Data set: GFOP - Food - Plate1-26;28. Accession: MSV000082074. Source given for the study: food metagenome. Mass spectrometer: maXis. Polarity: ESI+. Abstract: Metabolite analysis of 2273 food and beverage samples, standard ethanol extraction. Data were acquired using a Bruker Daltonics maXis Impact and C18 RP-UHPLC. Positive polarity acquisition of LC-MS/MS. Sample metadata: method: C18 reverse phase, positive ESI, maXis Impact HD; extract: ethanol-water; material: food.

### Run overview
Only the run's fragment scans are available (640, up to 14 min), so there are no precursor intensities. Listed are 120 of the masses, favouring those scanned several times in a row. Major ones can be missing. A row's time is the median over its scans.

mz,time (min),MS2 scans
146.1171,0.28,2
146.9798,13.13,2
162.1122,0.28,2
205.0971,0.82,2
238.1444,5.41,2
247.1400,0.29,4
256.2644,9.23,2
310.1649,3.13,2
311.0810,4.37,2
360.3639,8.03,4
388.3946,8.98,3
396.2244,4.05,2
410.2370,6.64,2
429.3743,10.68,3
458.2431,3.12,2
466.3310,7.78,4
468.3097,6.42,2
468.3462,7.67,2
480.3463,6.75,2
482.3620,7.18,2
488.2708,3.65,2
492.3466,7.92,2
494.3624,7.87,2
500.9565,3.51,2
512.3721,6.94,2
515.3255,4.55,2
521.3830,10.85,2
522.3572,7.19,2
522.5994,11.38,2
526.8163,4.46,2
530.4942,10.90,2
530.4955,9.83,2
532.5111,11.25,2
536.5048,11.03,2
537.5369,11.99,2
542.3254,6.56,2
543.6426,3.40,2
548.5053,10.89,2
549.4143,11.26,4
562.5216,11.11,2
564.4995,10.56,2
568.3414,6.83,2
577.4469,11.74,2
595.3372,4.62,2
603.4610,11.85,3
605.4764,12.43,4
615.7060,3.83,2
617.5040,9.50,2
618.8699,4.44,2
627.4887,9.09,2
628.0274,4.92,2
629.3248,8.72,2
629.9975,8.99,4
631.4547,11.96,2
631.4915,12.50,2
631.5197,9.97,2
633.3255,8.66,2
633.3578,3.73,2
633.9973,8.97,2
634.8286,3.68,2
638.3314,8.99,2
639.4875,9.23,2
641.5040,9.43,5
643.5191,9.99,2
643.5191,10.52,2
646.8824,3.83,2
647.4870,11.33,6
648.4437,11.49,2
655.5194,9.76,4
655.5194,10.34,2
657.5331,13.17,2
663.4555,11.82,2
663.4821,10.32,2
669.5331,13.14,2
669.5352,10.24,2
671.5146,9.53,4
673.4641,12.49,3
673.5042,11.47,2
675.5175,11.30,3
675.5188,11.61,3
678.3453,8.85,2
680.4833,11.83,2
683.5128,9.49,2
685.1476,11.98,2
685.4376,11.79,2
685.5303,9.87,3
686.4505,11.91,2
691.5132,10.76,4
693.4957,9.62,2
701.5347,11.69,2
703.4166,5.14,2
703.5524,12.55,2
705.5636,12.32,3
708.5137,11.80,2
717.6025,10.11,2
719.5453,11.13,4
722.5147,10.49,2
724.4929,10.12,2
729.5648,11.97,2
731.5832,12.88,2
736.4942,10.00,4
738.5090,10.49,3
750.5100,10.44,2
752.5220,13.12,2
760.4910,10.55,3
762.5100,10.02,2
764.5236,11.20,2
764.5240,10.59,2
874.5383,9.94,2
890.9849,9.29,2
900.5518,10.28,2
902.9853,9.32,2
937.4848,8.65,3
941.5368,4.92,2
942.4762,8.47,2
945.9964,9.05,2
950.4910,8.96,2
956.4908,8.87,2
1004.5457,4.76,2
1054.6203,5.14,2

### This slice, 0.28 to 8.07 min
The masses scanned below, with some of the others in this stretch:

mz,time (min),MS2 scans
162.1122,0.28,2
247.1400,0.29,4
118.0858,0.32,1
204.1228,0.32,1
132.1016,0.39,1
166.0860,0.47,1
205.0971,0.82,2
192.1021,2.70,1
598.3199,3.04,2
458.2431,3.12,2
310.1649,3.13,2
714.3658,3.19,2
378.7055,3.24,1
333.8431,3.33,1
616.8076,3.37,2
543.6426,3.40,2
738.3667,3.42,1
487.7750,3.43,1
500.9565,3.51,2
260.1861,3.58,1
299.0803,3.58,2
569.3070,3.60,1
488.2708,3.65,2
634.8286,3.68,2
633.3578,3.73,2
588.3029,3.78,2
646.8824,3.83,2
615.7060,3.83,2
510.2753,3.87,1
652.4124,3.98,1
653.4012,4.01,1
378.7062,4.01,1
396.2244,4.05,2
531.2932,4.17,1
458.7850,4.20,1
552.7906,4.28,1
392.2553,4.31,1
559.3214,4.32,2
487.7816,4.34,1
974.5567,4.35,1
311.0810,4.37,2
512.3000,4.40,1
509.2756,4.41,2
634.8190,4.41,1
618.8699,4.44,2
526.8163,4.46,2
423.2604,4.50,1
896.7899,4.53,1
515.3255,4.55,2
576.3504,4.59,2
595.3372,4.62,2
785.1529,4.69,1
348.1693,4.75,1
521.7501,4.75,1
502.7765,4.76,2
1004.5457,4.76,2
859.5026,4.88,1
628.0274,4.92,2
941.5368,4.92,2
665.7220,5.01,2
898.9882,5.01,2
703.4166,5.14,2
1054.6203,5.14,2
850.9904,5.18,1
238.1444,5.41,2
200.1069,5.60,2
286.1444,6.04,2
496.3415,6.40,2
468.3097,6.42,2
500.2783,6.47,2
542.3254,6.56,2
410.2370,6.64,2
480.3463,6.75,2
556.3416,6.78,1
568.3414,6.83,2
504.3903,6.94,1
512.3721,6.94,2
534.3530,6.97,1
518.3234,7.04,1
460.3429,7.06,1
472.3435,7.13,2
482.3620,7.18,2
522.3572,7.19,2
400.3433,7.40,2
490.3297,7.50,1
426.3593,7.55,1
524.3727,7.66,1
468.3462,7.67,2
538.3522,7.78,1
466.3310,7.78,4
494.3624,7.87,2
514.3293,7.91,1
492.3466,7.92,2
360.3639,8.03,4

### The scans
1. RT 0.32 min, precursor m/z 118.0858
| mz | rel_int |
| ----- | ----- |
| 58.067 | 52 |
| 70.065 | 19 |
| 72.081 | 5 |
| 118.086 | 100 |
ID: Ion formula C5H12NO2+; adduct and structure open. This scan alone may not settle the call.

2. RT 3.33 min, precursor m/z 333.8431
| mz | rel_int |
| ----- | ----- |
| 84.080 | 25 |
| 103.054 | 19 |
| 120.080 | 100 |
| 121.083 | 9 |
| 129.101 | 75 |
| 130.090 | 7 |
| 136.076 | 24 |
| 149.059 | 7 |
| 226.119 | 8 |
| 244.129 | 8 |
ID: By mass alone: 120.080 C8H10N+, 103.054 C8H7+, 84.080 C5H10N+. Possible markers: 120.080 (phenylalanine immonium), 84.080 (lysine or pipecolate immonium).

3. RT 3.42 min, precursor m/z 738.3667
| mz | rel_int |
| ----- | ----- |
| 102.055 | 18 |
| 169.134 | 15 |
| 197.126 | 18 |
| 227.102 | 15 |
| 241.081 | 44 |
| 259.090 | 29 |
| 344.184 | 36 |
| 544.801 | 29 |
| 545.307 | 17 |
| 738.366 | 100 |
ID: By mass alone: 102.055 C4H8NO2+.

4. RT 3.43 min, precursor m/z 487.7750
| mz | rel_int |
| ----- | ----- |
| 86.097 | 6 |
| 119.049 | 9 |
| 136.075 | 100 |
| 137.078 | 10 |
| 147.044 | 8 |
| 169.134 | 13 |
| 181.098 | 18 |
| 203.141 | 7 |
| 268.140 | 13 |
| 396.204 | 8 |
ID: By mass alone: 86.097 C5H12N+.

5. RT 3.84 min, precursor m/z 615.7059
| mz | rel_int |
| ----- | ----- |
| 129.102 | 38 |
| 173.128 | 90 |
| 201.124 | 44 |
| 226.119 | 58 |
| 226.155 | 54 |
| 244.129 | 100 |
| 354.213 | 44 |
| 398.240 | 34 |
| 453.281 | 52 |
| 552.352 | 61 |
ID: By mass alone: 129.102 C6H13N2O+.

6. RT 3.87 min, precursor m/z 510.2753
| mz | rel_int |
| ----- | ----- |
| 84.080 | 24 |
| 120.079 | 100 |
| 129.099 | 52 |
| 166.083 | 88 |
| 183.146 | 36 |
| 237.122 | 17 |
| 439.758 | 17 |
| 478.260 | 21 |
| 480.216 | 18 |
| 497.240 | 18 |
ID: By mass alone: 84.080 C5H10N+. Possible markers: 84.080 (lysine or pipecolate immonium).

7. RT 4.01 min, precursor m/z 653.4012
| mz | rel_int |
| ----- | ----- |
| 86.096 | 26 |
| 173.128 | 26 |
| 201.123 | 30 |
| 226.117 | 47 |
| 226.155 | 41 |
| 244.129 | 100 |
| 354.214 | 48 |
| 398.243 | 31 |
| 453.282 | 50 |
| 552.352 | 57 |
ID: By mass alone: 86.096 C5H12N+. Possible markers: 86.096 (leucine or isoleucine immonium).

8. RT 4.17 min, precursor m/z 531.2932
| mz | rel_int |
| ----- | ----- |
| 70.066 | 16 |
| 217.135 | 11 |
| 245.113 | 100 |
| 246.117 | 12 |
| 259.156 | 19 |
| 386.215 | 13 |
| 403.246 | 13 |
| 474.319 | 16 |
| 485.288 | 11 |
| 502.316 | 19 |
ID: Tentative formulas, best first: C26H47N2O5S2+, score 0.23. By mass alone: 70.066 C4H8N+. Possible markers: 70.066 (proline immonium).

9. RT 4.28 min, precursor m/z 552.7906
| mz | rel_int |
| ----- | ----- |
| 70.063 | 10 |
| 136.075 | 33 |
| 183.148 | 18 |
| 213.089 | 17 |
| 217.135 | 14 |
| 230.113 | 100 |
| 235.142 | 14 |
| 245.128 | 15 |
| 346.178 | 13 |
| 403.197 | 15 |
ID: Unassigned.

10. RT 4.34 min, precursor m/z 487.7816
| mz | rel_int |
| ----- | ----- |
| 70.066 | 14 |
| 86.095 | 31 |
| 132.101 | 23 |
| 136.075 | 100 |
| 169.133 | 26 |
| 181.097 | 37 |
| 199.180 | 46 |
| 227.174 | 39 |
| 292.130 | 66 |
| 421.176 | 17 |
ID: By mass alone: 86.095 C5H12N+, 70.066 C4H8N+. Possible markers: 86.095 (leucine or isoleucine immonium).

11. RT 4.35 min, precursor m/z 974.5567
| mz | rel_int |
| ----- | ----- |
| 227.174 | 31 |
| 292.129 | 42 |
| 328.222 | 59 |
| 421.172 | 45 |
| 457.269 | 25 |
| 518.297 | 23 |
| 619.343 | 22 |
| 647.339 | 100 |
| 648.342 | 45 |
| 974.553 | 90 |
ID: Likely formula C47H75N9O13 ([M+H]+, ion C47H76N9O13+).
Annotated peaks:
m/z 227.174 C12H23N2O2+
m/z 974.553 C47H76N9O13+ (precursor)

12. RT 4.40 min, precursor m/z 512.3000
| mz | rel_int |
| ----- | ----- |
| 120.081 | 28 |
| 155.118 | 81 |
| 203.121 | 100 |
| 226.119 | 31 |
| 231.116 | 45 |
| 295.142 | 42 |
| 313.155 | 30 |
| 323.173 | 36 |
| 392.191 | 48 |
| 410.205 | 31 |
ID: By mass alone: 120.081 C8H10N+. Possible markers: 120.081 (phenylalanine immonium).

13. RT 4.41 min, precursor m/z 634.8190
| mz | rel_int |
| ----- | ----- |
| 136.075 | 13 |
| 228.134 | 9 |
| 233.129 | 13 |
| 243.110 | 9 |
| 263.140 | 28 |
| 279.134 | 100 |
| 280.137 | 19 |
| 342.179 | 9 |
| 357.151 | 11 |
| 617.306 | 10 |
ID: Unassigned.

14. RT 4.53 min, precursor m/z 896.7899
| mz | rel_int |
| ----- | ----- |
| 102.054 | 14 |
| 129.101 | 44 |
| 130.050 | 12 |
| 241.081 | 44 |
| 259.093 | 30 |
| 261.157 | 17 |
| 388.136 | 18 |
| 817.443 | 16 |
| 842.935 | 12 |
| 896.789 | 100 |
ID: By mass alone: 130.050 C5H8NO3+, 102.054 C4H8NO2+.

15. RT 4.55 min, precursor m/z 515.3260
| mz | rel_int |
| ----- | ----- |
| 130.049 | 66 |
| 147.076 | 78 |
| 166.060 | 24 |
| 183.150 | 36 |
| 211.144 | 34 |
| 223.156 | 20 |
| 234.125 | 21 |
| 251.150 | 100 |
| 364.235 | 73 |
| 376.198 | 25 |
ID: By mass alone: 147.076 C5H11N2O3+, 130.049 C5H8NO3+.

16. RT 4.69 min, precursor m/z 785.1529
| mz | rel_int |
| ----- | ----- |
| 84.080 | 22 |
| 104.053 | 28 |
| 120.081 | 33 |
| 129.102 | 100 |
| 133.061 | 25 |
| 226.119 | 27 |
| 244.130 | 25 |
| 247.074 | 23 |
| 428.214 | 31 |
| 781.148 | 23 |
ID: By mass alone: 120.081 C8H10N+, 84.080 C5H10N+. Possible markers: 120.081 (phenylalanine immonium), 84.080 (lysine or pipecolate immonium).

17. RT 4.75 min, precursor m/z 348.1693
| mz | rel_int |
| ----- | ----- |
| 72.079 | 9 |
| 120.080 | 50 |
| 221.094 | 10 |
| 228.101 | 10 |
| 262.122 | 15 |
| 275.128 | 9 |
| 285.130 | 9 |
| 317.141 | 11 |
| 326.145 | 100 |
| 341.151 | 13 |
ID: By mass alone: 120.080 C8H10N+. Possible markers: 120.080 (phenylalanine immonium).

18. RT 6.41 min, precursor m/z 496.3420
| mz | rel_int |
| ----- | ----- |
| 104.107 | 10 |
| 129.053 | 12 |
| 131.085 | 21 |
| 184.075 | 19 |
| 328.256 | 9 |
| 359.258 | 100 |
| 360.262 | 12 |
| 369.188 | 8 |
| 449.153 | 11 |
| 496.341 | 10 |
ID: Ion formula C24H51NO7P+; adduct and structure open. This scan alone may not settle the call.
Annotated peaks:
m/z 104.107 C5H14NO+
m/z 131.085 C10H11+
m/z 184.075 C12H10NO+
m/z 359.258 C23H35O3+
m/z 496.341 C24H51NO7P+ (precursor)

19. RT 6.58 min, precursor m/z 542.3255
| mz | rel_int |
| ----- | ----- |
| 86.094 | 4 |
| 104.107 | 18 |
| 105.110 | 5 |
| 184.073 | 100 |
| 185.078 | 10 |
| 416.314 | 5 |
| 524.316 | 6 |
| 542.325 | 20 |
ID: [M+H]+ of LPC 20:5, C28H48NO7P (rule-based lipid annotation).
Annotated peaks:
m/z 104.107 C5H14NO+
m/z 184.073 C5H15NO4P+
m/z 416.314 C26H42NO3+
m/z 542.325 C28H49NO7P+ (precursor)

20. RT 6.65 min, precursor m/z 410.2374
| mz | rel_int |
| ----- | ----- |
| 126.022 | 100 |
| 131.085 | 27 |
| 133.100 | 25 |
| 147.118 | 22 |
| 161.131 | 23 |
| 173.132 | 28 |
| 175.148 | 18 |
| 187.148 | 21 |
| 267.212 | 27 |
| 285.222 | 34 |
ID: Lipid FA 20:5 amide of taurine (C22H35NO4S, [M+H]+), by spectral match. Double-bond position and branching are not determined. Compound class: N-acyl amide.
Annotated peaks:
m/z 126.022 C2H8NO3S+
m/z 131.085 C10H11+
m/z 161.131 C12H17+
m/z 173.132 C13H17+
m/z 175.148 C13H19+
m/z 187.148 C14H19+
m/z 267.212 C17H31S+

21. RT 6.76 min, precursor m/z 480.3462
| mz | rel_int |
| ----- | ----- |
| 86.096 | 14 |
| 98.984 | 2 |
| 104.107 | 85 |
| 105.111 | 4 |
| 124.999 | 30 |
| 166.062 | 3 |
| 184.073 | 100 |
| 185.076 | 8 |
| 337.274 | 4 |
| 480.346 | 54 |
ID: Likely formula C24H50NO6P ([M+H]+, ion C24H51NO6P+). Class: Glycerophospholipids.
Annotated peaks:
m/z 86.096 C5H12N+
m/z 104.107 C5H14NO+
m/z 124.999 C2H6O4P+
m/z 184.073 C5H15NO4P+
m/z 337.274 C21H37O3+
m/z 480.346 C24H51NO6P+ (precursor)

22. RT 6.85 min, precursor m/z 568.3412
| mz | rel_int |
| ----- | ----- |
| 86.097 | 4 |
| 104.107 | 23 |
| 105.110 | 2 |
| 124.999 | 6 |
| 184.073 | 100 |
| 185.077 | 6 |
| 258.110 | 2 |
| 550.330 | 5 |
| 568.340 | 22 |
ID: [M+H]+ of LPC 22:6, C30H50NO7P (rule-based lipid annotation).
Annotated peaks:
m/z 104.107 C5H14NO+
m/z 124.999 C2H6O4P+
m/z 184.073 C5H15NO4P+
m/z 550.330 C30H49NO6P+ (H2O lost)
m/z 568.340 C30H51NO7P+ (precursor)

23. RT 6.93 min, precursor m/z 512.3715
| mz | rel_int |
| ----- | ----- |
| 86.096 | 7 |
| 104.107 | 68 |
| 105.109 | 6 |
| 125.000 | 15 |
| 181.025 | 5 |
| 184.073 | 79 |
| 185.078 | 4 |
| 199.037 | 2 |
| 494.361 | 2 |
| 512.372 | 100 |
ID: Ion formula C25H55NO7P+; adduct and structure open. Class: Glycerophospholipids.
Annotated peaks:
m/z 86.096 C5H12N+
m/z 104.107 C5H14NO+
m/z 125.000 C2H6O4P+
m/z 181.025 C5H10O5P+
m/z 184.073 C5H15NO4P+
m/z 512.372 C25H55NO7P+ (precursor)

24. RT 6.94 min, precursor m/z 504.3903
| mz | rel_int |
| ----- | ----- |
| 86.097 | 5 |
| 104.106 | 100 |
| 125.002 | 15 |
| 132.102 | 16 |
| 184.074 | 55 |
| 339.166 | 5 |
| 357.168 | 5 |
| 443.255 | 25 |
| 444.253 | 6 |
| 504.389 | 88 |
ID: Tentative formulas, best first: C27H54NO7+, score 0.41. By mass alone: 132.102 C6H14NO2+, 104.106 C5H14NO+. Possible markers: 104.106 (choline).

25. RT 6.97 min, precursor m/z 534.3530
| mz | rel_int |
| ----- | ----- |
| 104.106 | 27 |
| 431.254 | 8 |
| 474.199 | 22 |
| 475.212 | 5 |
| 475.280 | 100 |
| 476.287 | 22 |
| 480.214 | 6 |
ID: Tentatively 1-O-(2-methoxyhexadecyl)-glycerol-3-phosphocholine, CCCCCCCCCCCCCCC(COCC(O)COP(=O)([O-])OCC[N+](C)(C)C)OC or a related isomer (C25H54NO7P, [M+Na]+).
Annotated peaks:
m/z 104.106 C5H14NO+
m/z 431.254 C20H41NaO6P+
m/z 475.280 C22H45NaO7P+ (C3H9N lost)

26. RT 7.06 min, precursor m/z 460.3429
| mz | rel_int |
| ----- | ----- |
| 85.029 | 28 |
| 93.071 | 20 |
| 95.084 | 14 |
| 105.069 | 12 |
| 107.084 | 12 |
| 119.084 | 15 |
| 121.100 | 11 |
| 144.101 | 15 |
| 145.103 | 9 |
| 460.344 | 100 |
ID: Ion formula C28H46NO4+; adduct and structure open.

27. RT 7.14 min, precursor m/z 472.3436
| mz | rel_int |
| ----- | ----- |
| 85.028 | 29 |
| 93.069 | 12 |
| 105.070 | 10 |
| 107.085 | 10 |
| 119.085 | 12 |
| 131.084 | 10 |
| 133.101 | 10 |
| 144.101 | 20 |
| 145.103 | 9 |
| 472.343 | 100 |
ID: Ion formula C29H46NO4+; adduct and structure open.
Annotated peaks:
m/z 85.028 C4H5O2+
m/z 93.069 C7H9+
m/z 105.070 C8H9+
m/z 107.085 C8H11+
m/z 119.085 C9H11+
m/z 131.084 C10H11+
m/z 133.101 C10H13+
m/z 144.101 C7H14NO2+
m/z 472.343 C29H46NO4+ (precursor)

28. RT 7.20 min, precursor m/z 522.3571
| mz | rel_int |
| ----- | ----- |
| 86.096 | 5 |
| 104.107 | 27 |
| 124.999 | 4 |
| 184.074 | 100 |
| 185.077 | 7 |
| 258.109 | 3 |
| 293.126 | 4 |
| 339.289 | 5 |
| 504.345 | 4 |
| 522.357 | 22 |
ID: LPC 18:1, C26H52NO7P, [M+H]+; lysophosphatidylcholine by its class-specific fragments.
Annotated peaks:
m/z 86.096 C5H12N+
m/z 104.107 C5H14NO+
m/z 124.999 C2H6O4P+
m/z 184.074 C5H15NO4P+
m/z 339.289 C21H39O3+
m/z 504.345 C26H51NO6P+ (H2O lost)
m/z 522.357 C26H53NO7P+ (precursor)

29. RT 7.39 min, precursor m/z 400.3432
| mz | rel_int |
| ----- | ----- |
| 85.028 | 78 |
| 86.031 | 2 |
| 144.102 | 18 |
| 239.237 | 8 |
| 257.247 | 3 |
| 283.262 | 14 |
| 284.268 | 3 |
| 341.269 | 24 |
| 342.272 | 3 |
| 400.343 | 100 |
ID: Level 3: CAR 16:0 | C23H45NO4 | [M+H]+. The spectrum gives chain length, not branching or attachment site.
Annotated peaks:
m/z 85.028 C4H5O2+
m/z 144.102 C7H14NO2+
m/z 239.237 C16H31O+
m/z 257.247 C16H33O2+
m/z 283.262 C18H35O2+
m/z 341.269 C20H37O4+ (C3H9N lost)
m/z 400.343 C23H46NO4+ (precursor)

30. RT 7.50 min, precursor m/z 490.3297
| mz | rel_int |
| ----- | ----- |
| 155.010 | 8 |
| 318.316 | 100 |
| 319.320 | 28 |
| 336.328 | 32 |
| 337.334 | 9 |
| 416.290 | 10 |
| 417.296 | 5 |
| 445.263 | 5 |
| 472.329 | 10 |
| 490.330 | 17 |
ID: Likely formula C25H48NO6P ([M+H]+, ion C25H49NO6P+). Class: Glycerophospholipids.
Candidates for C25H48NO6P [M+H]+, with the chance of each:
CCC=CCC=CCC=CCCCCCCCCCCNCCOP(=O)(O)OCC(O)CO (in silico), p=6%
CCCCCCCCC=CCCCCCCCCC#COCC(O)COP(=O)(O)OCCN, p=4%
something else, p=90%
Annotated peaks:
m/z 155.010 C3H8O5P+
m/z 318.316 C22H40N+
m/z 416.290 C22H43NO4P+ (C3H6O2 lost)
m/z 490.330 C25H49NO6P+ (precursor)

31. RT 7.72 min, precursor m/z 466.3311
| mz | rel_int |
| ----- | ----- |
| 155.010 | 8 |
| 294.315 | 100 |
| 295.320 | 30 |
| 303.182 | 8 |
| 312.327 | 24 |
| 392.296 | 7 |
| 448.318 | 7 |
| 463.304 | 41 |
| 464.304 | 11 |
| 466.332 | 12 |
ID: Likely formula C23H48NO6P ([M+H]+, ion C23H49NO6P+). Class: Glycerophospholipids.
Candidates for C23H48NO6P [M+H]+, with the chance of each:
CCCCCCCCC=CCCCCCCCCNCCOP(=O)(O)OCC(O)CO (in silico), p=9%
something else, p=91%
Annotated peaks:
m/z 155.010 C3H8O5P+
m/z 294.315 C20H40N+
m/z 312.327 C20H42NO+
m/z 448.318 C23H47NO5P+ (H2O lost)
m/z 466.332 C23H49NO6P+ (precursor)

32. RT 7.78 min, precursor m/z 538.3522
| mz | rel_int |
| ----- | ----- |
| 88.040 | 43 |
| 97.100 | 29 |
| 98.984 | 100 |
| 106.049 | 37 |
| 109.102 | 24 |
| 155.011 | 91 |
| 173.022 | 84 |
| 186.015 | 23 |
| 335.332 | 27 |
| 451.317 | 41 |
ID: Best ion formula, uncertain: C26H53NO8P+. Class: Glycerophospholipids.
Annotated peaks:
m/z 97.100 C7H13+
m/z 98.984 H4O4P+
m/z 109.102 C8H13+
m/z 155.011 C3H8O5P+
m/z 173.022 C3H10O6P+
m/z 186.015 C3H9NO6P+
m/z 451.317 C23H48O6P+ (C3H5NO2 lost)

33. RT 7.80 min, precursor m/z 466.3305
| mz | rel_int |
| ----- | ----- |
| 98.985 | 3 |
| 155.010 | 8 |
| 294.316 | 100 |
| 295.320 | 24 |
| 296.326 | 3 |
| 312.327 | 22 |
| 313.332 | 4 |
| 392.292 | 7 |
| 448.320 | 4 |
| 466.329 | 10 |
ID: Likely formula C23H48NO6P ([M+H]+, ion C23H49NO6P+). Class: Glycerophospholipids.
Candidates for C23H48NO6P [M+H]+, with the chance of each:
CCCCCCCCC=CCCCCCCCCNCCOP(=O)(O)OCC(O)CO (in silico), p=9%
something else, p=91%
Annotated peaks:
m/z 155.010 C3H8O5P+
m/z 294.316 C20H40N+
m/z 312.327 C20H42NO+
m/z 392.292 C20H43NO4P+ (C3H6O2 lost)
m/z 466.329 C23H49NO6P+ (precursor)

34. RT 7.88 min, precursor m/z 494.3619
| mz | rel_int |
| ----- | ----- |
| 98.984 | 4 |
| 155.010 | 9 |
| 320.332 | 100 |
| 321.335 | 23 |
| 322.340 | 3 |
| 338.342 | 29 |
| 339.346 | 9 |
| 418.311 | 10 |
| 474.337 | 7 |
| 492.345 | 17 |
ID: Probably LPE O-20:1, C25H52NO6P, as [M+H]+.
Annotated peaks:
m/z 98.984 H4O4P+
m/z 155.010 C3H8O5P+
m/z 320.332 C22H42N+
m/z 338.342 C22H44NO+

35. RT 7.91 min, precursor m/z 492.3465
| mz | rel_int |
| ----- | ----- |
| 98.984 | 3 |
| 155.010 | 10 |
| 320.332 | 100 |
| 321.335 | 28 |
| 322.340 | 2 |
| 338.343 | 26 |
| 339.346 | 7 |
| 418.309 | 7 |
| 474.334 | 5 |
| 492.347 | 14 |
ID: Probably LPE O-20:2, C25H50NO6P, as [M+H]+.
Annotated peaks:
m/z 155.010 C3H8O5P+
m/z 320.332 C22H42N+
m/z 418.309 C22H45NO4P+ (C3H6O2 lost)
m/z 474.334 C25H49NO5P+ (H2O lost)
m/z 492.347 C25H51NO6P+ (precursor)

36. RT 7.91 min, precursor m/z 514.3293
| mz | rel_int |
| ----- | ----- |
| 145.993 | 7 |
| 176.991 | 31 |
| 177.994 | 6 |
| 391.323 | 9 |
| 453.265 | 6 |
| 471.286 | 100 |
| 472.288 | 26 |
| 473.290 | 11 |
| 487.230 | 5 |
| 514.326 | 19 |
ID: Comes out with scan 35, and together they fit one molecule, C25H50NO6P, as [M+H]+ there and [M+Na]+ here. So this ion is probably C25H50NNaO6P+.

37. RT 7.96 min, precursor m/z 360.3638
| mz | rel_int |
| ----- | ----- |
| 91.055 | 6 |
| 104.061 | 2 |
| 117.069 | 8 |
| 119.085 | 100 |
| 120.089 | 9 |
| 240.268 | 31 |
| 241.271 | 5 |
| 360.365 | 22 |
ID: Ion formula C25H46N+; adduct and structure open. Class: Benzene and substituted derivatives.
Annotated peaks:
m/z 91.055 C7H7+
m/z 117.069 C9H9+
m/z 119.085 C9H11+
m/z 240.268 C16H34N+
m/z 360.365 C25H46N+ (precursor)

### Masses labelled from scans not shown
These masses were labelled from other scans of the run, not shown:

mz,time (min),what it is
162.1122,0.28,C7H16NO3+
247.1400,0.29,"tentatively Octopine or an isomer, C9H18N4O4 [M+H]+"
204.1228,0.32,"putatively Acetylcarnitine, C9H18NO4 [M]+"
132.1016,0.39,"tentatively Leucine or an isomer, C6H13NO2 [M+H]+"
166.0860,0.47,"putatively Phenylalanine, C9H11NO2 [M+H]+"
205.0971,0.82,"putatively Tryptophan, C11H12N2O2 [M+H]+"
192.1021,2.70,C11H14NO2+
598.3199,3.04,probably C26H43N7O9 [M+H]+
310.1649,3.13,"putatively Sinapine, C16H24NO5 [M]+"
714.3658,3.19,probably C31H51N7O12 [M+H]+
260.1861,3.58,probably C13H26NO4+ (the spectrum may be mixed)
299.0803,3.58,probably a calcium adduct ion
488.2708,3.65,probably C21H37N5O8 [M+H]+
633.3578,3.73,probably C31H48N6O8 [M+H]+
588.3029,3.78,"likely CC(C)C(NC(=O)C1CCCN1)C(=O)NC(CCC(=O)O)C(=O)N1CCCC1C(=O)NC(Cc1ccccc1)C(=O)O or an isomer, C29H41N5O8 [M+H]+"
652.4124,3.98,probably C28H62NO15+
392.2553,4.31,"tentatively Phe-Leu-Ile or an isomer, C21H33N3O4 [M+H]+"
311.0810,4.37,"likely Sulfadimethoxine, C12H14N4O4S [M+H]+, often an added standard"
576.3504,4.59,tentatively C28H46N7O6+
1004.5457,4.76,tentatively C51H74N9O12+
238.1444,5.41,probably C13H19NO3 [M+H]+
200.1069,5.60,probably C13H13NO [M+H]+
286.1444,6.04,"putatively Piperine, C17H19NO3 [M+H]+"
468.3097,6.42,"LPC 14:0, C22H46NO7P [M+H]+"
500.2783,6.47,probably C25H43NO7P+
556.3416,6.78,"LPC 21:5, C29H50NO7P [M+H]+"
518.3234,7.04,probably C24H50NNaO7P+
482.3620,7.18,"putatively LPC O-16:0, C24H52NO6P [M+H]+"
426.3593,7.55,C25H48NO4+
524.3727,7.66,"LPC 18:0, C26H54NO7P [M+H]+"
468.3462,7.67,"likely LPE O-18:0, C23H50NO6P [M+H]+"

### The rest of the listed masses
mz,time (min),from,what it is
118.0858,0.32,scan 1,probably C5H12NO2+
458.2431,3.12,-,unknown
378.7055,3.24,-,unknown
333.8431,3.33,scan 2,unknown
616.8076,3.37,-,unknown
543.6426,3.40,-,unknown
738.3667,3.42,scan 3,unknown
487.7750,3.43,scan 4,unknown
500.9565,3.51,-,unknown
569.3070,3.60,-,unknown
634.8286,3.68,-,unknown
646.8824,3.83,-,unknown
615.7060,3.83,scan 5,unknown
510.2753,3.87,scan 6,unknown
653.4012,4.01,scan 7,unknown
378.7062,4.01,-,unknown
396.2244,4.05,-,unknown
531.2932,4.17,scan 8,unknown
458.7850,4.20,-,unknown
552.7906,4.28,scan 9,unknown
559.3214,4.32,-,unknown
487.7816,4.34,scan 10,unknown
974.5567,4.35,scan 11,probably C47H75N9O13 [M+H]+
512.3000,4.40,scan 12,unknown
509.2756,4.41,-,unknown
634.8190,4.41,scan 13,unknown
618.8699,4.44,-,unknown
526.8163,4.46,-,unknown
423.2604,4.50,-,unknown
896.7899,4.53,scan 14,unknown
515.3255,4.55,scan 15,unknown
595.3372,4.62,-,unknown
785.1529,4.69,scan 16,unknown
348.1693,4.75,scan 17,unknown
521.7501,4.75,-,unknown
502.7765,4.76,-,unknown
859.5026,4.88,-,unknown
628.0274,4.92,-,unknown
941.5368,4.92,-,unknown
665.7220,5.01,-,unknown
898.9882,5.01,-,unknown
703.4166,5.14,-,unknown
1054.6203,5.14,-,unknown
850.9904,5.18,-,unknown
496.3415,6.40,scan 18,probably C24H51NO7P+
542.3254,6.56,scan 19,"LPC 20:5, C28H48NO7P [M+H]+"
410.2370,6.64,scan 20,"putatively FA 20:5 amide of taurine, C22H35NO4S [M+H]+"
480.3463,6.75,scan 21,probably C24H50NO6P [M+H]+
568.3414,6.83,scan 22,"LPC 22:6, C30H50NO7P [M+H]+"
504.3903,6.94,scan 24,unknown
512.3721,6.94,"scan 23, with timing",probably [M+H]+ of the molecule that gives 534.3530 (C25H54NO7P)
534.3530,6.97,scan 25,"tentatively 1-O-(2-methoxyhexadecyl)-glycerol-3-phosphocholine or an isomer, C25H54NO7P [M+Na]+"
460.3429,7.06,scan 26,probably C28H46NO4+
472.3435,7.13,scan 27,C29H46NO4+
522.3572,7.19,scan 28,"LPC 18:1, C26H52NO7P [M+H]+"
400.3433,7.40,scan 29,"CAR 16:0, C23H45NO4 [M+H]+"
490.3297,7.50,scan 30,probably C25H48NO6P [M+H]+
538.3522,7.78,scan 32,tentatively C26H53NO8P+
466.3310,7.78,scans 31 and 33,probably C23H48NO6P [M+H]+
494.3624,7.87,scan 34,"likely LPE O-20:1, C25H52NO6P [M+H]+"
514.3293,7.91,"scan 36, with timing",probably [M+Na]+ of the molecule that gives 492.3466 (likely LPE O-20:2)
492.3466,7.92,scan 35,"likely LPE O-20:2, C25H50NO6P [M+H]+"
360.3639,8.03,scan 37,C25H46N+

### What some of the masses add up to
- At 6.97 min, 2 masses probably come from one molecule, tentatively 1-O-(2-methoxyhexadecyl)-glycerol-3-phosphocholine or an isomer (C25H54NO7P): 534.3530 [M+Na]+ and 512.3721 [M+H]+.
- At 7.92 min, 2 masses probably come from one molecule, likely LPE O-20:2 (C25H50NO6P): 492.3466 [M+H]+ and 514.3293 [M+Na]+.